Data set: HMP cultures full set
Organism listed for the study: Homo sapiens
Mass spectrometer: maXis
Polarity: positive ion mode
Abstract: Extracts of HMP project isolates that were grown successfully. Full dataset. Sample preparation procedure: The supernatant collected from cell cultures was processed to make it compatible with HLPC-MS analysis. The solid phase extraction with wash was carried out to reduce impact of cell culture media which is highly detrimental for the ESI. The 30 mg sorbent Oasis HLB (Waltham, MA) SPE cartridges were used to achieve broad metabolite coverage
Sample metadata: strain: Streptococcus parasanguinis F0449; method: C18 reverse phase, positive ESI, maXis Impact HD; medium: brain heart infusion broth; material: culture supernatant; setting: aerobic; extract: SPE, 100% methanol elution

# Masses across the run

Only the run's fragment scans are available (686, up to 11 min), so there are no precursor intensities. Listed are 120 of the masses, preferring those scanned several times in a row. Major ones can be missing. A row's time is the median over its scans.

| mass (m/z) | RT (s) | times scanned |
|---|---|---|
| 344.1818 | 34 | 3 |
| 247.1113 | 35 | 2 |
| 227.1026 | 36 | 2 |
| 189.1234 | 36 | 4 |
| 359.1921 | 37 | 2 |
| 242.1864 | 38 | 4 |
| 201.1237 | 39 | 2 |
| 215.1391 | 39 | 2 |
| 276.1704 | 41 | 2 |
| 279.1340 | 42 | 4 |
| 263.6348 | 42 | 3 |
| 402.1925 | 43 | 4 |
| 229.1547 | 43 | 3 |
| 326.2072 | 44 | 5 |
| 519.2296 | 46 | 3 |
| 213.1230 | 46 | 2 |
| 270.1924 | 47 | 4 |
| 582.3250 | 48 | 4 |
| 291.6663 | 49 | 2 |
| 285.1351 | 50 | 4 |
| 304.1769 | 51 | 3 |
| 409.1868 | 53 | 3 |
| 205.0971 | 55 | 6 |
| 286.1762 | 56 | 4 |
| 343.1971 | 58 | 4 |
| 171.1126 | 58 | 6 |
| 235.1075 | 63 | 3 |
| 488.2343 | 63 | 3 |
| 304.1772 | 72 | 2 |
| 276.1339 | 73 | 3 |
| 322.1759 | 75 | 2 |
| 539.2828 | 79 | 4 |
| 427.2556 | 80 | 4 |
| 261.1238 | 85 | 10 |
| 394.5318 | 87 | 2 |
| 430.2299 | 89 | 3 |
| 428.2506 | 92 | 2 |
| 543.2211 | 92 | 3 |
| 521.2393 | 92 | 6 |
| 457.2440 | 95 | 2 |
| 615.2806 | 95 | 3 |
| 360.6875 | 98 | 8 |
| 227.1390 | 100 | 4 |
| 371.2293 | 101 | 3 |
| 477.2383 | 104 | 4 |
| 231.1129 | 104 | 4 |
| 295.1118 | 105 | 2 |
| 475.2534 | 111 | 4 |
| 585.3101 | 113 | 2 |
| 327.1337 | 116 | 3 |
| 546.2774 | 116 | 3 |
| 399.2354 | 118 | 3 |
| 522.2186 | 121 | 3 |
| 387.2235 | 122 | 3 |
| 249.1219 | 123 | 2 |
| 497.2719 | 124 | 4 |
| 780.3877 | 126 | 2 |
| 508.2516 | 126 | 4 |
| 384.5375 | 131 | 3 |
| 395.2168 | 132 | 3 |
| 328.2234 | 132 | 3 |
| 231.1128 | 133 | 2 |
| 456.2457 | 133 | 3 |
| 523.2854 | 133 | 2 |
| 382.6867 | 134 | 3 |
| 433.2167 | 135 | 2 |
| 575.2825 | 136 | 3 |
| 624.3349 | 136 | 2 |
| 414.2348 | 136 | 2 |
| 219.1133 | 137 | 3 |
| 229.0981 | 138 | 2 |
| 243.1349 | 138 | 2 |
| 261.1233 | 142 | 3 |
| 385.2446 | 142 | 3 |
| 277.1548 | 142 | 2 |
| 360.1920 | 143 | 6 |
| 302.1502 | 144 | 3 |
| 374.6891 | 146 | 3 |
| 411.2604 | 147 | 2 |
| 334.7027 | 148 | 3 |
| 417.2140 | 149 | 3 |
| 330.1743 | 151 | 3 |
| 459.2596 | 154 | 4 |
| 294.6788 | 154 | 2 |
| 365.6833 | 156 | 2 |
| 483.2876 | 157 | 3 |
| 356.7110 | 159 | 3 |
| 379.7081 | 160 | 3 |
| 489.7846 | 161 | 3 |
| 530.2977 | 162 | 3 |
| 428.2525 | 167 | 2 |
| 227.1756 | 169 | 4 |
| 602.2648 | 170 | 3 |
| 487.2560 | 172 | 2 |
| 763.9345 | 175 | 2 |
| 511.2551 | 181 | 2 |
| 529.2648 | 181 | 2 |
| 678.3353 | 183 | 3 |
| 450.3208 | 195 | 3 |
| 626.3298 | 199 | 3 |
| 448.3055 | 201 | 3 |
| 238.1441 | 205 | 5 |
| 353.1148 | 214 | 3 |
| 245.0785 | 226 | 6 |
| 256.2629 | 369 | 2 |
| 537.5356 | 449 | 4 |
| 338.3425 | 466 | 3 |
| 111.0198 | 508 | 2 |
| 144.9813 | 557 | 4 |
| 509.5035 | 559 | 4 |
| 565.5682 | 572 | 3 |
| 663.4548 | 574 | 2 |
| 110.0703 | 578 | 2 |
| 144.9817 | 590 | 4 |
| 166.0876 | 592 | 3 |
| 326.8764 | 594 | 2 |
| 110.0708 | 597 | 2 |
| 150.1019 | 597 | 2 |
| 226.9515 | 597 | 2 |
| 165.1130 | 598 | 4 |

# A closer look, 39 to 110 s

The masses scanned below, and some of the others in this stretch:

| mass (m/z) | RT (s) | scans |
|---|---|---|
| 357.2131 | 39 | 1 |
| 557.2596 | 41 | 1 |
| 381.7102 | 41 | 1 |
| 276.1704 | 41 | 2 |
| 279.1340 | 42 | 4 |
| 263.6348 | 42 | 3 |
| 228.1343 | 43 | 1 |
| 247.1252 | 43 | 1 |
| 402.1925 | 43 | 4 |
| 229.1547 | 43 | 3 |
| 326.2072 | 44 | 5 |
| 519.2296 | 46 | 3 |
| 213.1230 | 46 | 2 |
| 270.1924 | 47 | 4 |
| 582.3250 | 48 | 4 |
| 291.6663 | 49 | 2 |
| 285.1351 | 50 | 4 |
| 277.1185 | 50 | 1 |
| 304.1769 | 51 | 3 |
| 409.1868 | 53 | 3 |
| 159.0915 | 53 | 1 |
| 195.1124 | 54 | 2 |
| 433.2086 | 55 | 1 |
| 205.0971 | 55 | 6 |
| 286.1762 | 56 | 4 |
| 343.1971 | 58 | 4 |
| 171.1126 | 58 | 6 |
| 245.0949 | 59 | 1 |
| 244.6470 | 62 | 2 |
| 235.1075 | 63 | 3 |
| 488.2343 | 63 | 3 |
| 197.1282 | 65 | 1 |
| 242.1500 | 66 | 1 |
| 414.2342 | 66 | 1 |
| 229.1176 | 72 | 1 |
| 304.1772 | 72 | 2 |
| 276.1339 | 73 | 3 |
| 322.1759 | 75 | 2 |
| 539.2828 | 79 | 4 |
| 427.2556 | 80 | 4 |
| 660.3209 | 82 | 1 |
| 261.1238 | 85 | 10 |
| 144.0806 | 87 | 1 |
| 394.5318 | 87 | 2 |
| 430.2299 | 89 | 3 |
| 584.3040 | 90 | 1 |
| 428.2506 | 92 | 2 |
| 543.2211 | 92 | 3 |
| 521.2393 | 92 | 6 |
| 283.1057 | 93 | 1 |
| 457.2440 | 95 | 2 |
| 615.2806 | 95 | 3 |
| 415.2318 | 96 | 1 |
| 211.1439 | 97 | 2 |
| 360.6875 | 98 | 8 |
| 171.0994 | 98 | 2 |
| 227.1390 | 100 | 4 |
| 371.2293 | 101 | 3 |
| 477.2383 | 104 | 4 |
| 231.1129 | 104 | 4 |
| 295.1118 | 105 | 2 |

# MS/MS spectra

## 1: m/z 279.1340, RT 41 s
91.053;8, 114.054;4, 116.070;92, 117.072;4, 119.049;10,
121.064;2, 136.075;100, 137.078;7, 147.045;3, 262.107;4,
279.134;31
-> tyrosyl-proline, C14H18N2O4, [M+H]+, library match (level 2). SMILES NC(Cc1ccc(O)cc1)C(=O)N1CCCC1C(=O)O. Compound class: Carboxylic acids and derivatives.
Assigned peaks:
- 279.134 precursor
- 262.107 C14H16NO4+
- 147.045 C9H7O2+
- 136.075 C8H10NO+ tyrosine immonium
- 121.064 C8H9O+
- 119.049 C8H7O+
- 116.070 C5H10NO2+ (*N1CCCC1C(=O)O)
- 114.054 C5H8NO2+ (*N1CCCC1C(=O)O)
- 91.053 C7H7+ benzyl/tropylium

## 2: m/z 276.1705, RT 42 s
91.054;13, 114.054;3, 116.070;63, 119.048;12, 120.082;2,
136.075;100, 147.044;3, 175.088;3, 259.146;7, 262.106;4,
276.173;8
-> Ion C15H22N3O2+, likely [M+H]+ of C15H21N3O2; structure open. Estimated probability 0.71. Likely class: Carboxylic acids and derivatives.
Chance of each structure for C15H21N3O2 [M+H]+:
- 3-(4-aminobutyl)-6-benzylpiperazine-2,5-dione, NCCCCC1NC(=O)C(Cc2ccccc2)NC1=O 0.22
- CC(C)C1(C)N=C(C(N)Cc2ccc(O)cc2)NC1=O 0.06
- none of these 0.72
Assigned peaks:
- 276.173 precursor
- 136.075 C8H10NO+
- 119.048 C8H7O+
- 116.070 C5H10NO2+
- 91.054 C7H7+

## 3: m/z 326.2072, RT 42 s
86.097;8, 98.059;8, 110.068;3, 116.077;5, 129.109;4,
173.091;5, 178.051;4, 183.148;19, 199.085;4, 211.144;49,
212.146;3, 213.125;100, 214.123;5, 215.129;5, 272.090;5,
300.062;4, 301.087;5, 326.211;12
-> Ion C16H28N3O4+, likely [M+H]+ of C16H27N3O4; structure open. Estimated probability 0.92. Likely class: Polypeptides.
Chance of each structure for C16H27N3O4 [M+H]+:
- Ile-Pro-Pro, CCC(C)C(N)C(=O)N1CCCC1C(=O)N1CCCC1C(=O)O 0.47
- Leu-Pro-Pro, CC(C)CC(N)C(=O)N1CCCC1C(=O)N1CCCC1C(=O)O 0.32
- none of these 0.21
Assigned peaks:
- 214.123 C14H16NO+
- 213.125 C13H15N3+•
- 211.144 C11H19N2O2+
- 183.148 C10H19N2O+
- 173.091 C7H13N2O3+
- 98.059 C5H8NO+
- 86.097 C5H12N+

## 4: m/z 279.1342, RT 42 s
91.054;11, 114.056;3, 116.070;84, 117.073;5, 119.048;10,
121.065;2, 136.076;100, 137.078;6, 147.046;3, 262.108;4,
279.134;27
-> Neutral formula C14H18N2O4 ([M+H]+); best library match tyrosyl-proline, SMILES NC(Cc1ccc(O)cc1)C(=O)N1CCCC1C(=O)O. Belongs to Carboxylic acids and derivatives.
Assigned peaks:
- 279.134 precursor
- 262.108 C14H16NO4+
- 136.076 C8H10NO+ tyrosine immonium
- 121.065 C8H9O+
- 119.048 C8H7O+
- 116.070 C5H10NO2+ (*N1CCCC1C(=O)O)
- 114.056 C5H8NO2+ (*N1CCCC1C(=O)O)
- 91.054 C7H7+ benzyl/tropylium

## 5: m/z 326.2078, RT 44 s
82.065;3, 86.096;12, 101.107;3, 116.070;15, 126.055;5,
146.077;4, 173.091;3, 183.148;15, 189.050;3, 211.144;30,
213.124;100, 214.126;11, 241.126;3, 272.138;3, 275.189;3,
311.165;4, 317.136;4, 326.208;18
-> Ion C16H28N3O4+, likely [M+H]+ of C16H27N3O4; structure open. Estimated probability 0.95. Likely class: Polypeptides.
Chance of each structure for C16H27N3O4 [M+H]+:
- Ile-Pro-Pro, CCC(C)C(N)C(=O)N1CCCC1C(=O)N1CCCC1C(=O)O 0.47
- Leu-Pro-Pro, CC(C)CC(N)C(=O)N1CCCC1C(=O)N1CCCC1C(=O)O 0.32
- none of these 0.21
Assigned peaks:
- 326.208 precursor
- 213.124 C10H17N2O3+
- 211.144 C11H19N2O2+
- 183.148 C10H19N2O+
- 126.055 C6H8NO2+
- 116.070 C5H10NO2+
- 86.096 C5H12N+

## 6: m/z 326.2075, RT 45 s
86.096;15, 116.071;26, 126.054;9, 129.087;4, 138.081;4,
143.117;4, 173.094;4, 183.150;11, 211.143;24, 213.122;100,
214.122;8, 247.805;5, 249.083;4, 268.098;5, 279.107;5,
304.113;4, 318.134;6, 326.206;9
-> Ion C16H28N3O4+, likely [M+H]+ of C16H27N3O4; structure open. Estimated probability 0.91.
Chance of each structure for C16H27N3O4 [M+H]+:
- Ile-Pro-Pro, CCC(C)C(N)C(=O)N1CCCC1C(=O)N1CCCC1C(=O)O 0.37
- Leu-Pro-Pro, CC(C)CC(N)C(=O)N1CCCC1C(=O)N1CCCC1C(=O)O 0.30
- none of these 0.33
Assigned peaks:
- 326.206 precursor
- 214.122 C14H16NO+
- 213.122 C10H17N2O3+
- 211.143 C11H19N2O2+
- 183.150 C10H19N2O+
- 143.117 C7H15N2O+
- 126.054 C6H8NO2+
- 116.071 C5H10NO2+
- 86.096 C5H12N+

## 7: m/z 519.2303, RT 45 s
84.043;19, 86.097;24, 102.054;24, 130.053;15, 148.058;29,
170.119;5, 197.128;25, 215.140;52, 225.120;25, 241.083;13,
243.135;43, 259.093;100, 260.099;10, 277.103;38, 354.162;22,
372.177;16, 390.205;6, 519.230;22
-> Ion C21H35N4O11+, likely [M+H]+ of C21H34N4O11; structure open. Estimated probability 0.97. Likely class: Polypeptides.
Chance of each structure for C21H34N4O11 [M+H]+:
- CC(C)CC(NC(=O)C(N)CCC(=O)O)C(=O)NC(CCC(=O)O)C(=O)NC(CCC(=O)O)C(=O)O (in silico) 0.15
- none of these 0.85
Assigned peaks:
- 519.230 precursor
- 372.177 C16H26N3O7+
- 277.103 C10H17N2O7+
- 259.093 C10H15N2O6+
- 241.083 C10H13N2O5+
- 215.140 C13H17N3+•
- 197.128 C10H17N2O2+
- 130.053 C8H6N2+•
- 102.054 C4H8NO2+
- 86.097 C5H12N+

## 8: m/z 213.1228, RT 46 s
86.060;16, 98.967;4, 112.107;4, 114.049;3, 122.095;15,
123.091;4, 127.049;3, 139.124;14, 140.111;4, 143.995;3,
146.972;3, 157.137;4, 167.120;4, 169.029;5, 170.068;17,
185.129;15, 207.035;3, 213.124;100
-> Ion formula C10H17N2O3+; adduct and structure open. Estimated probability 0.91. Likely class: Carboxylic acids and derivatives. Possibly formed in the source.
Assigned peaks:
- 213.124 precursor
- 185.129 C9H17N2O2+
- 170.068 C7H10N2O3+•
- 139.124 C8H15N2+
- 127.049 C5H7N2O2+
- 123.091 C7H11N2+
- 122.095 C8H12N+
- 86.060 C4H8NO+

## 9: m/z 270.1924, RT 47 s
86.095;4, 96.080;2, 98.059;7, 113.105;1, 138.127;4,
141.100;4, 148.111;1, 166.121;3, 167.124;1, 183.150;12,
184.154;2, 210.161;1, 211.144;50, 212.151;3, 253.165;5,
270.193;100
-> Ion C12H24N5O2+, likely [M+H]+ of C12H23N5O2; structure open. Estimated probability 0.96. Likely class: Carboxylic acids and derivatives.
Chance of each structure for C12H23N5O2 [M+H]+:
- cyclo(L-Leu-Arg), CC(C)CC1NC(=O)C(CCCNC(=N)N)NC1=O 0.44
- CCC(C)C1NC(=O)C(CCCNC(=N)N)NC1=O (in silico) 0.07
- none of these 0.49
Assigned peaks:
- 270.193 precursor
- 253.165 C12H21N4O2+
- 211.144 C11H19N2O2+
- 183.150 C10H19N2O+
- 138.127 C9H16N+

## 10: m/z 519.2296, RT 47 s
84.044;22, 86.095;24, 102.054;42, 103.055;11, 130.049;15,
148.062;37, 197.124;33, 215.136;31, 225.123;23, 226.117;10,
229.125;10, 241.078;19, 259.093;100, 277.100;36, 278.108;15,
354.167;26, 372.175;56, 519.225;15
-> Ion C21H35N4O11+, likely [M+H]+ of C21H34N4O11; structure open. Estimated probability 0.94. Likely class: Polypeptides.
Chance of each structure for C21H34N4O11 [M+H]+:
- CC(C)CC(NC(=O)C(N)CCC(=O)O)C(=O)NC(CCC(=O)O)C(=O)NC(CCC(=O)O)C(=O)O (in silico) 0.15
- none of these 0.85
Assigned peaks:
- 519.225 precursor
- 372.175 C16H26N3O7+
- 259.093 C10H15N2O6+
- 241.078 C5H13N4O7+
- 226.117 C10H16N3O3+
- 225.123 C11H17N2O3+
- 197.124 C5H17N4O4+
- 148.062 C8H8N2O+•
- 130.049 C5H8NO3+
- 102.054 C4H8NO2+
- 84.044 C4H6NO+

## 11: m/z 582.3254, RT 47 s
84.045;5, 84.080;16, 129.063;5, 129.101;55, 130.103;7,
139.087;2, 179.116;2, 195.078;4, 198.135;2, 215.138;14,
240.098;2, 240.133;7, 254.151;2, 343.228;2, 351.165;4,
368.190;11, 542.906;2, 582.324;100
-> Ion C26H44N7O8+, likely [M+H]+ of C26H43N7O8; structure open. Estimated probability 0.96. Likely class: Polypeptides.
Assigned peaks:
- 582.324 precursor
- 351.165 C16H23N4O5+
- 240.133 C11H18N3O3+
- 215.138 C10H19N2O3+
- 198.135 C8H16N5O+
- 139.087 C7H11N2O+
- 129.101 C6H13N2O+
- 84.080 C5H10N+

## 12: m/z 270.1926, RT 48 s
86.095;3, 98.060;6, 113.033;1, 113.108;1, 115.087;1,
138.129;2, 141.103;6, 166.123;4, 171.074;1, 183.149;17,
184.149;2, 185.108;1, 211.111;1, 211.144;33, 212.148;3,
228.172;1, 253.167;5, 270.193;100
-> Ion C12H24N5O2+, likely [M+H]+ of C12H23N5O2; structure open. Estimated probability 0.96. Likely class: Carboxylic acids and derivatives.
Chance of each structure for C12H23N5O2 [M+H]+:
- cyclo(L-Leu-Arg), CC(C)CC1NC(=O)C(CCCNC(=N)N)NC1=O 0.44
- CCC(C)C1NC(=O)C(CCCNC(=N)N)NC1=O (in silico) 0.07
- none of these 0.49
Assigned peaks:
- 270.193 precursor
- 253.167 C12H21N4O2+
- 211.144 C11H19N2O2+
- 183.149 C10H19N2O+
- 166.123 C10H16NO+
- 141.103 C7H13N2O+
- 98.060 C5H8NO+

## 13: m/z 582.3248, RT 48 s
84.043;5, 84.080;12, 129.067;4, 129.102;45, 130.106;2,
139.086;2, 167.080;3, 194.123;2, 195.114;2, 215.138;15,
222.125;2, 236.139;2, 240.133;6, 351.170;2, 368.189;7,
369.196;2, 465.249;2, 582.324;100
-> Ion C26H44N7O8+, likely [M+H]+ of C26H43N7O8; structure open. Estimated probability 0.96. Likely class: Polypeptides.
Assigned peaks:
- 582.324 precursor
- 369.196 C13H29N4O8+
- 368.189 C11H26N7O7+
- 240.133 C11H18N3O3+
- 215.138 C10H19N2O3+
- 129.102 C6H13N2O+
- 129.067 C5H9N2O2+
- 84.080 C5H10N+
- 84.043 C4H6NO+

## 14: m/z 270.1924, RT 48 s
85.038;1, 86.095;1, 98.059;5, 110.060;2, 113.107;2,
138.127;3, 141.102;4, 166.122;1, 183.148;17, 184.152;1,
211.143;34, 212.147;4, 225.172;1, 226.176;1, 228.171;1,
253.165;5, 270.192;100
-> Ion C12H24N5O2+, likely [M+H]+ of C12H23N5O2; structure open. Estimated probability 0.97. Likely class: Carboxylic acids and derivatives.
Chance of each structure for C12H23N5O2 [M+H]+:
- cyclo(L-Leu-Arg), CC(C)CC1NC(=O)C(CCCNC(=N)N)NC1=O 0.44
- CCC(C)C1NC(=O)C(CCCNC(=N)N)NC1=O (in silico) 0.07
- none of these 0.49
Assigned peaks:
- 270.192 precursor
- 253.165 C12H21N4O2+
- 211.143 C11H19N2O2+
- 183.148 C10H19N2O+
- 141.102 C7H13N2O+
- 138.127 C9H16N+
- 113.107 C6H13N2+
- 110.060 C6H8NO+
- 98.059 C5H8NO+
- 86.095 C5H12N+

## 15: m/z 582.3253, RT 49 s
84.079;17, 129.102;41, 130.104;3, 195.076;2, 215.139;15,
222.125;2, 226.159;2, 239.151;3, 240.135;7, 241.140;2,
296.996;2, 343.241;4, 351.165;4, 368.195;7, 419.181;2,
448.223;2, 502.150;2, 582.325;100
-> Ion C26H44N7O8+, likely [M+H]+ of C26H43N7O8; structure open. Estimated probability 0.96. Likely class: Polypeptides.
Assigned peaks:
- 582.325 precursor
- 351.165 C16H23N4O5+
- 240.135 C11H18N3O3+
- 239.151 C11H19N4O2+
- 226.159 C16H20N+
- 215.139 C10H19N2O3+
- 129.102 C6H13N2O+
- 84.079 C5H10N+

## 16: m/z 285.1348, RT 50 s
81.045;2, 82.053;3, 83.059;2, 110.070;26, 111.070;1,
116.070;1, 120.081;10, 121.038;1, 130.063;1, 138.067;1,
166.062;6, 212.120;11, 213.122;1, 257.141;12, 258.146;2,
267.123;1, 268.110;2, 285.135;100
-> Ion formula C15H17N4O2+; adduct and structure open. Estimated probability 1.00. Likely class: Carboxylic acids and derivatives.
Chance of each structure:
- CYCLO(-HIS-PHE), O=C1NC(Cc2cnc[nH]2)C(=O)NC1Cc1ccccc1 as [M+H]+ 0.49
- Phe-his, NC(Cc1ccccc1)C(=O)NC(Cc1cnc[nH]1)C(=O)O as [M+H-H2O]+ 0.14
- none of these 0.37
Assigned peaks:
- 285.135 precursor
- 267.123 C15H15N4O+
- 257.141 C14H17N4O+
- 120.081 C8H10N+
- 116.070 C5H10NO2+
- 110.070 C5H8N3+
- 83.059 C4H7N2+
- 81.045 C4H5N2+

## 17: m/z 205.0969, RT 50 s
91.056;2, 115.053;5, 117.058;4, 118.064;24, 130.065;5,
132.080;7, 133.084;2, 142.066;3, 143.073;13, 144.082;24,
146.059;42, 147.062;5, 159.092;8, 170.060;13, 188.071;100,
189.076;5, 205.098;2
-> Putatively Tryptophan (C11H12N2O2, [M+H]+): NC(Cc1c[nH]c2ccccc12)C(=O)O. Class: Organoheterocyclic compounds / Indoles and derivatives.
Assigned peaks:
- 205.098 precursor
- 188.071 C11H10NO2+
- 170.060 C11H8NO+
- 159.092 C10H11N2+ tryptophan immonium
- 146.059 C9H8NO+
- 143.073 C10H9N+•
- 132.080 C9H10N+ (*Cc1c[nH]c2ccccc12)
- 130.065 C9H8N+ indolylmethyl (quinolinium)
- 118.064 C8H8N+ (*c1c[nH]c2ccccc12)
- 115.053 C9H7+

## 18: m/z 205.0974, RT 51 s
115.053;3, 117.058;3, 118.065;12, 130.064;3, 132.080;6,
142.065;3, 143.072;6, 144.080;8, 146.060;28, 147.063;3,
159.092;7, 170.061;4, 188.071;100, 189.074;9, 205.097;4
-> [M+H]+, C11H12N2O2, NC(Cc1c[nH]c2ccccc12)C(=O)O, Tryptophan [level 2] The spectrum does not separate it from O=C(O)CNCc1c[nH]c2ccccc12. Class: Indoles and derivatives.
Assigned peaks:
- 205.097 precursor
- 188.071 C11H10NO2+
- 170.061 C11H8NO+
- 159.092 C10H11N2+
- 146.060 C9H8NO+
- 144.080 C10H10N+
- 142.065 C10H8N+
- 132.080 C9H10N+
- 130.064 C9H8N+
- 118.065 C8H8N+
- 115.053 C9H7+

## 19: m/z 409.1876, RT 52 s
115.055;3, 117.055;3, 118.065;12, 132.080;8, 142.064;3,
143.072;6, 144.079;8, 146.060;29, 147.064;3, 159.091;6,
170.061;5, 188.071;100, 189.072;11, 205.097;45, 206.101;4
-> Elutes with scan 17, and the two masses fit one molecule, C11H12N2O2, as [M+H]+ there and [2M+H]+ here. The ion is then C22H25N4O4+.
Assigned peaks:
- 205.097 C11H13N2O2+
- 188.071 C11H10NO2+
- 159.091 C10H11N2+
- 146.060 C9H8NO+
- 144.079 C10H10N+
- 132.080 C9H10N+
- 118.065 C8H8N+

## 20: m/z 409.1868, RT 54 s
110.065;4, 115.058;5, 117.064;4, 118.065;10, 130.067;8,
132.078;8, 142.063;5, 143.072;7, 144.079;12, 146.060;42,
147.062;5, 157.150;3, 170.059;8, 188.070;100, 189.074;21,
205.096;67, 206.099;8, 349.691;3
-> Elutes with scan 17, and the two masses fit one molecule, C11H12N2O2, as [M+H]+ there and [2M+H]+ here. The ion is then C22H25N4O4+.
Assigned peaks:
- 205.096 C11H13N2O2+
- 188.070 C11H10NO2+
- 170.059 C11H8NO+
- 146.060 C9H8NO+
- 144.079 C10H10N+
- 118.065 C8H8N+

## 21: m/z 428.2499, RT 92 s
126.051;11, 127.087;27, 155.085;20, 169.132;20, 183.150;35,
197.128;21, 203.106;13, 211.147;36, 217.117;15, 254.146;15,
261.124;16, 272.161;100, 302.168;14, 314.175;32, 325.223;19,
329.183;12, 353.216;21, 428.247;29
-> Best ion formula, uncertain: C19H34N5O6+. Estimated probability 0.65.
Chance of each structure for C19H33N5O6 [M+H]+:
- CC(C)C(N)C(=O)N1CCCC1C(=O)NCC(=O)NC(C(=O)NCC(=O)O)C(C)C 0.48
- none of these 0.52
Assigned peaks:
- 428.247 precursor
- 353.216 C17H29N4O4+
- 325.223 C16H29N4O3+
- 314.175 C17H22N4O2+•
- 254.146 C7H20N5O5+
- 217.117 C9H17N2O4+
- 211.147 C16H19+
- 203.106 C13H15O2+
- 197.128 C10H17N2O2+
- 183.150 C10H19N2O+
- 155.085 C12H11+
- 127.087 C6H11N2O+

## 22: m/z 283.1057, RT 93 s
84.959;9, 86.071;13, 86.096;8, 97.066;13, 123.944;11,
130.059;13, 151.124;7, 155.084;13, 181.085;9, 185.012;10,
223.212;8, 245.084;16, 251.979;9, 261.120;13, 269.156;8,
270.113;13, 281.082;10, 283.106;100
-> Ion formula C14H16N2NaO3+; adduct and structure open. This ion alone may not settle the call.

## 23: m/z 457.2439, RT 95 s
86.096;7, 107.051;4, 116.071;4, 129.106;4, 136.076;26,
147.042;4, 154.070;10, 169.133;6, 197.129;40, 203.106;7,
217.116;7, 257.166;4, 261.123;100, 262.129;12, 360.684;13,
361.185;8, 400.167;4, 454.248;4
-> Tentatively Mabetailiamide, CC(C)C1NC(=O)C2CCCN2C(=O)C(Cc2ccc(O)cc2)NC(=O)C2CCCN2C1=O or a related isomer (C24H32N4O5, [M+H]+). Estimated probability 0.51. Likely class: Carboxylic acids and derivatives.
Assigned peaks:
- 361.185 C18H25N4O4+
- 261.123 C14H17N2O3+
- 217.116 C9H17N2O4+
- 203.106 C13H15O2+
- 197.129 C10H17N2O2+
- 169.133 C9H17N2O+
- 154.070 C4H12NO5+
- 136.076 C8H10NO+
- 86.096 C5H12N+

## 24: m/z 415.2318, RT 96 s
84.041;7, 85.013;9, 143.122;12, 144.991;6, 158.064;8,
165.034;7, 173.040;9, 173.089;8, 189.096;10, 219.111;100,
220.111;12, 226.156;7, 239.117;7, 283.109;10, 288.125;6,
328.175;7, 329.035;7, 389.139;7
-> Best ion formula, uncertain: C20H32N4NaO4+. This ion alone may not settle the call. Estimated probability 0.83.
Assigned peaks:
- 173.089 C5H14N2NaO3+
- 84.041 C2H7NNaO+

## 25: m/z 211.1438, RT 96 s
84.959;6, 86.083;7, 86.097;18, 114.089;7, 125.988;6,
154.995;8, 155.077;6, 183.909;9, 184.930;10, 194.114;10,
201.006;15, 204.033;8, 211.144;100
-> Ion C11H19N2O2+, likely [M+H]+ of C11H18N2O2; structure open.

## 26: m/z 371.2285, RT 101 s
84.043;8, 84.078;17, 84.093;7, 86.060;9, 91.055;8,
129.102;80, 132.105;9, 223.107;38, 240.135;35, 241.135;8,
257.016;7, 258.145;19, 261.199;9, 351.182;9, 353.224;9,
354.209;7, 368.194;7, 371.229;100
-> Best ion formula, uncertain: C17H31N4O5+. This scan alone may not settle the call. Estimated probability 0.83.
Assigned peaks:
- 371.229 precursor
- 258.145 C11H20N3O4+
- 241.135 C15H17N2O+
- 223.107 C11H15N2O3+
- 129.102 C6H13N2O+
- 91.055 C7H7+
- 86.060 C4H8NO+

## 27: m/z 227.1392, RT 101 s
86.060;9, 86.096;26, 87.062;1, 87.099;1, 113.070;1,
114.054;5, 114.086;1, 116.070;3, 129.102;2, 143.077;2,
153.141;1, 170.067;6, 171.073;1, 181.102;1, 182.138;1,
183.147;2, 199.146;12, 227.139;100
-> Ion C11H19N2O3+, likely [M+H]+ of C11H18N2O3; structure open. Estimated probability 0.91. Likely class: Carboxylic acids and derivatives. This scan alone may not settle the call.
Chance of each structure for C11H18N2O3 [M+H]+:
- CCC(C)C1NC(=O)C2CC(O)CN2C1=O 0.05
- cyclo(L-Leu-L-4-Hyp), CC(C)CC1NC(=O)C2CC(O)CN2C1=O 0.04
- CCC(C)C1NC(=O)C2C(O)CCN2C1=O 0.04
- none of these 0.87
Assigned peaks:
- 227.139 precursor
- 129.102 C6H13N2O+
- 116.070 C5H10NO2+
- 114.054 C5H8NO2+
- 113.070 C5H9N2O+
- 86.096 C5H12N+
- 86.060 C4H8NO+

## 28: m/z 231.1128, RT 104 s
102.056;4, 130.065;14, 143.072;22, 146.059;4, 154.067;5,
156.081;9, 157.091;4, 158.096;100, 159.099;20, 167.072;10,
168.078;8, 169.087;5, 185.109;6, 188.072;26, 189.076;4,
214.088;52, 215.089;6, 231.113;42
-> [M+H]+ of C13H14N2O2, probably Tetrahydroharman-3-carboxylic acid, CC1NC(C(=O)O)Cc2c1[nH]c1ccccc21. Estimated probability 0.80. Likely class: Harmala alkaloids. This scan alone may not settle the call.
Chance of each structure for C13H14N2O2 [M+H]+:
- Tetrahydroharman-3-carboxylic acid, CC1NC(C(=O)O)Cc2c1[nH]c1ccccc21 0.80
- none of these 0.20
Assigned peaks:
- 231.113 precursor
- 158.096 C11H12N+
- 156.081 C11H10N+
- 143.072 C10H9N+•
- 130.065 C9H8N+ indolylmethyl (quinolinium)

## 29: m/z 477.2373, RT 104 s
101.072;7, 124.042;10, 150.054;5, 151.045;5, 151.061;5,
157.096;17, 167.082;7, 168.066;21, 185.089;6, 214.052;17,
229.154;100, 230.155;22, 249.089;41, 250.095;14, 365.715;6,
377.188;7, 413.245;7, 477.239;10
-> Ion C20H37N4O7S+, likely [M+H]+ of C20H36N4O7S; structure open. Estimated probability 0.87. Likely class: Polypeptides.
Chance of each structure for C20H36N4O7S [M+H]+:
- CCC(C)C(NC(=O)C1CCCN1C(=O)C(CCS(C)=O)NC(=O)C(N)C(C)O)C(=O)O (in silico) 0.08
- CC(C)CC(NC(=O)C1CCCN1C(=O)C(CCS(C)=O)NC(=O)C(N)C(C)O)C(=O)O (in silico) 0.03
- none of these 0.89
Assigned peaks:
- 477.239 precursor
- 229.154 C11H21N2O3+
- 214.052 C9H12NO3S+
- 167.082 C8H11N2O2+
- 157.096 C7H13N2O2+
- 151.061 C6H7N4O+
- 150.054 C8H8NO2+
- 124.042 C3H10NO2S+

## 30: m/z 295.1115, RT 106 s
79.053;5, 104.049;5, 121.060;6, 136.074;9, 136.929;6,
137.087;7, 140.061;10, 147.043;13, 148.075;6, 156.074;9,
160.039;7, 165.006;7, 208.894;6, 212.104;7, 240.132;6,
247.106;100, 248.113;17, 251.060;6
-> Best ion formula, uncertain: C14H19N2O3S+. This scan alone may not settle the call. Estimated probability 0.73.
Chance of each structure for C14H18N2O3S [M+H]+:
- CSCCC1NC(=O)C(Cc2ccc(O)cc2)NC1=O 0.30
- none of these 0.70
Assigned peaks:
- 248.113 C13H16N2O3+•
- 247.106 C13H15N2O3+
- 160.039 C9H6NO2+
- 148.075 C9H10NO+
- 147.043 C9H7O2+
- 140.061 C11H8+•
- 121.060 C3H9N2O3+
- 104.049 C7H6N+
- 79.053 C6H7+

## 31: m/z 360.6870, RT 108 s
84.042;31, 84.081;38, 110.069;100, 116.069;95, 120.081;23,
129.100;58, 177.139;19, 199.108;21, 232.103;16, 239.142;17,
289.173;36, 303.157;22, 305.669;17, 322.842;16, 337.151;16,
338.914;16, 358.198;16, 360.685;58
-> Small ions: 120.081 C8H10N+, 84.081 C5H10N+. No formula scored well. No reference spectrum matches.

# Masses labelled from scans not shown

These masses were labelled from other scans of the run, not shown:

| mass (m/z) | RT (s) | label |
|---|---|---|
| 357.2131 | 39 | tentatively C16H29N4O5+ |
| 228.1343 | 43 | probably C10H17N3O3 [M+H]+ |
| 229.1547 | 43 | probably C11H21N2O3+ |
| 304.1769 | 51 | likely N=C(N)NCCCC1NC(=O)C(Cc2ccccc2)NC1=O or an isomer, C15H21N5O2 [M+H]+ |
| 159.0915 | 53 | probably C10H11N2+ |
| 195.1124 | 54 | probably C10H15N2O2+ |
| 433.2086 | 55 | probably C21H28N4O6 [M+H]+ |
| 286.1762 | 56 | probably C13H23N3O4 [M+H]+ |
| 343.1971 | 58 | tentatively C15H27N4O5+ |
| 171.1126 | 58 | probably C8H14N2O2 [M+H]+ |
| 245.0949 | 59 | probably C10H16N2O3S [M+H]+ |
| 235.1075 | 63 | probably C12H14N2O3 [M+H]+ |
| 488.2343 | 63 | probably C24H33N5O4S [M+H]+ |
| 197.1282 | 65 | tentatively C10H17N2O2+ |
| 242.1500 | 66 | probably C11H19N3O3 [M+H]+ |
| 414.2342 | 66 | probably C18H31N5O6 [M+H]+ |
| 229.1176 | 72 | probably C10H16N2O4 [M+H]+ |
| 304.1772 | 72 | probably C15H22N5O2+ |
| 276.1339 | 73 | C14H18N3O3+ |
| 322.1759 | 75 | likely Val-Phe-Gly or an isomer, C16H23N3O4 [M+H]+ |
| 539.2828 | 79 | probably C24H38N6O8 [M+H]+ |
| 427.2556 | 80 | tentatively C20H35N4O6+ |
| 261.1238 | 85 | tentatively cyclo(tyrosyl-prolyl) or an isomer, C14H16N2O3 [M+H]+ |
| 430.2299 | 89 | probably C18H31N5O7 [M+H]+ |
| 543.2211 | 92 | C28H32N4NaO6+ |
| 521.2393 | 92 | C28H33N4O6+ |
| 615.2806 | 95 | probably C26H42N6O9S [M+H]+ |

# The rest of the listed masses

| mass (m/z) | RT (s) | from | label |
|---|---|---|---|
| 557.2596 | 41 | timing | probably [2M+H]+ of the molecule that gives 279.1340 (putatively tyrosyl-proline) |
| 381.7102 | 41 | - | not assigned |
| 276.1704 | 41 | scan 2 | probably C15H21N3O2 [M+H]+ |
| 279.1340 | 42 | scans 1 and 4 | putatively tyrosyl-proline, C14H18N2O4 [M+H]+ |
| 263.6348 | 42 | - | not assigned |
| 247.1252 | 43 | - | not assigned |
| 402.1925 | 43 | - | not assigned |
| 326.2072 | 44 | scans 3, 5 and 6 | probably C16H27N3O4 [M+H]+ |
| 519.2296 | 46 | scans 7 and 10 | probably C21H34N4O11 [M+H]+ |
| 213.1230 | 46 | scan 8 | C10H17N2O3+ |
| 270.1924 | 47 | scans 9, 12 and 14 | probably C12H23N5O2 [M+H]+ |
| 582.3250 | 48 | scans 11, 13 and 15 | probably C26H43N7O8 [M+H]+ |
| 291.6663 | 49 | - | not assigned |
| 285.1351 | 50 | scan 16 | C15H17N4O2+ |
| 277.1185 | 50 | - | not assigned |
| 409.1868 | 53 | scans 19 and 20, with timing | probably [2M+H]+ of the molecule that gives 205.0971 (putatively Tryptophan) |
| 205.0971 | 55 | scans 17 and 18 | putatively Tryptophan, C11H12N2O2 [M+H]+ |
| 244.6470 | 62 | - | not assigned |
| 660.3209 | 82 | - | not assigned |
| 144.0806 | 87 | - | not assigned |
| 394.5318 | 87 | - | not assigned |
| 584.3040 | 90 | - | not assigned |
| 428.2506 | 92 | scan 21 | tentatively C19H34N5O6+ |
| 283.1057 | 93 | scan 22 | probably C14H16N2NaO3+ |
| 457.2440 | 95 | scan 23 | tentatively Mabetailiamide or an isomer, C24H32N4O5 [M+H]+ |
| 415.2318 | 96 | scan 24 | tentatively C20H32N4NaO4+ |
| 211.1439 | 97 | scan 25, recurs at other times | probably C11H18N2O2 [M+H]+ (perhaps background, or a peak's tail) |
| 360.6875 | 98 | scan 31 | not assigned |
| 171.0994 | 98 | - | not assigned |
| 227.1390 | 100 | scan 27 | probably C11H18N2O3 [M+H]+ |
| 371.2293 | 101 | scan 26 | tentatively C17H31N4O5+ |
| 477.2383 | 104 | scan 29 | probably C20H36N4O7S [M+H]+ |
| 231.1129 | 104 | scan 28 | likely Tetrahydroharman-3-carboxylic acid, C13H14N2O2 [M+H]+ |
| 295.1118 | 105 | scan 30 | tentatively C14H19N2O3S+ |

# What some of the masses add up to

- At 42 s, 2 masses probably come from one molecule, putatively tyrosyl-proline (C14H18N2O4): 279.1340 [M+H]+ and 557.2596 [2M+H]+.
- At 55 s, 2 masses probably come from one molecule, putatively Tryptophan (C11H12N2O2): 205.0971 [M+H]+ and 409.1868 [2M+H]+.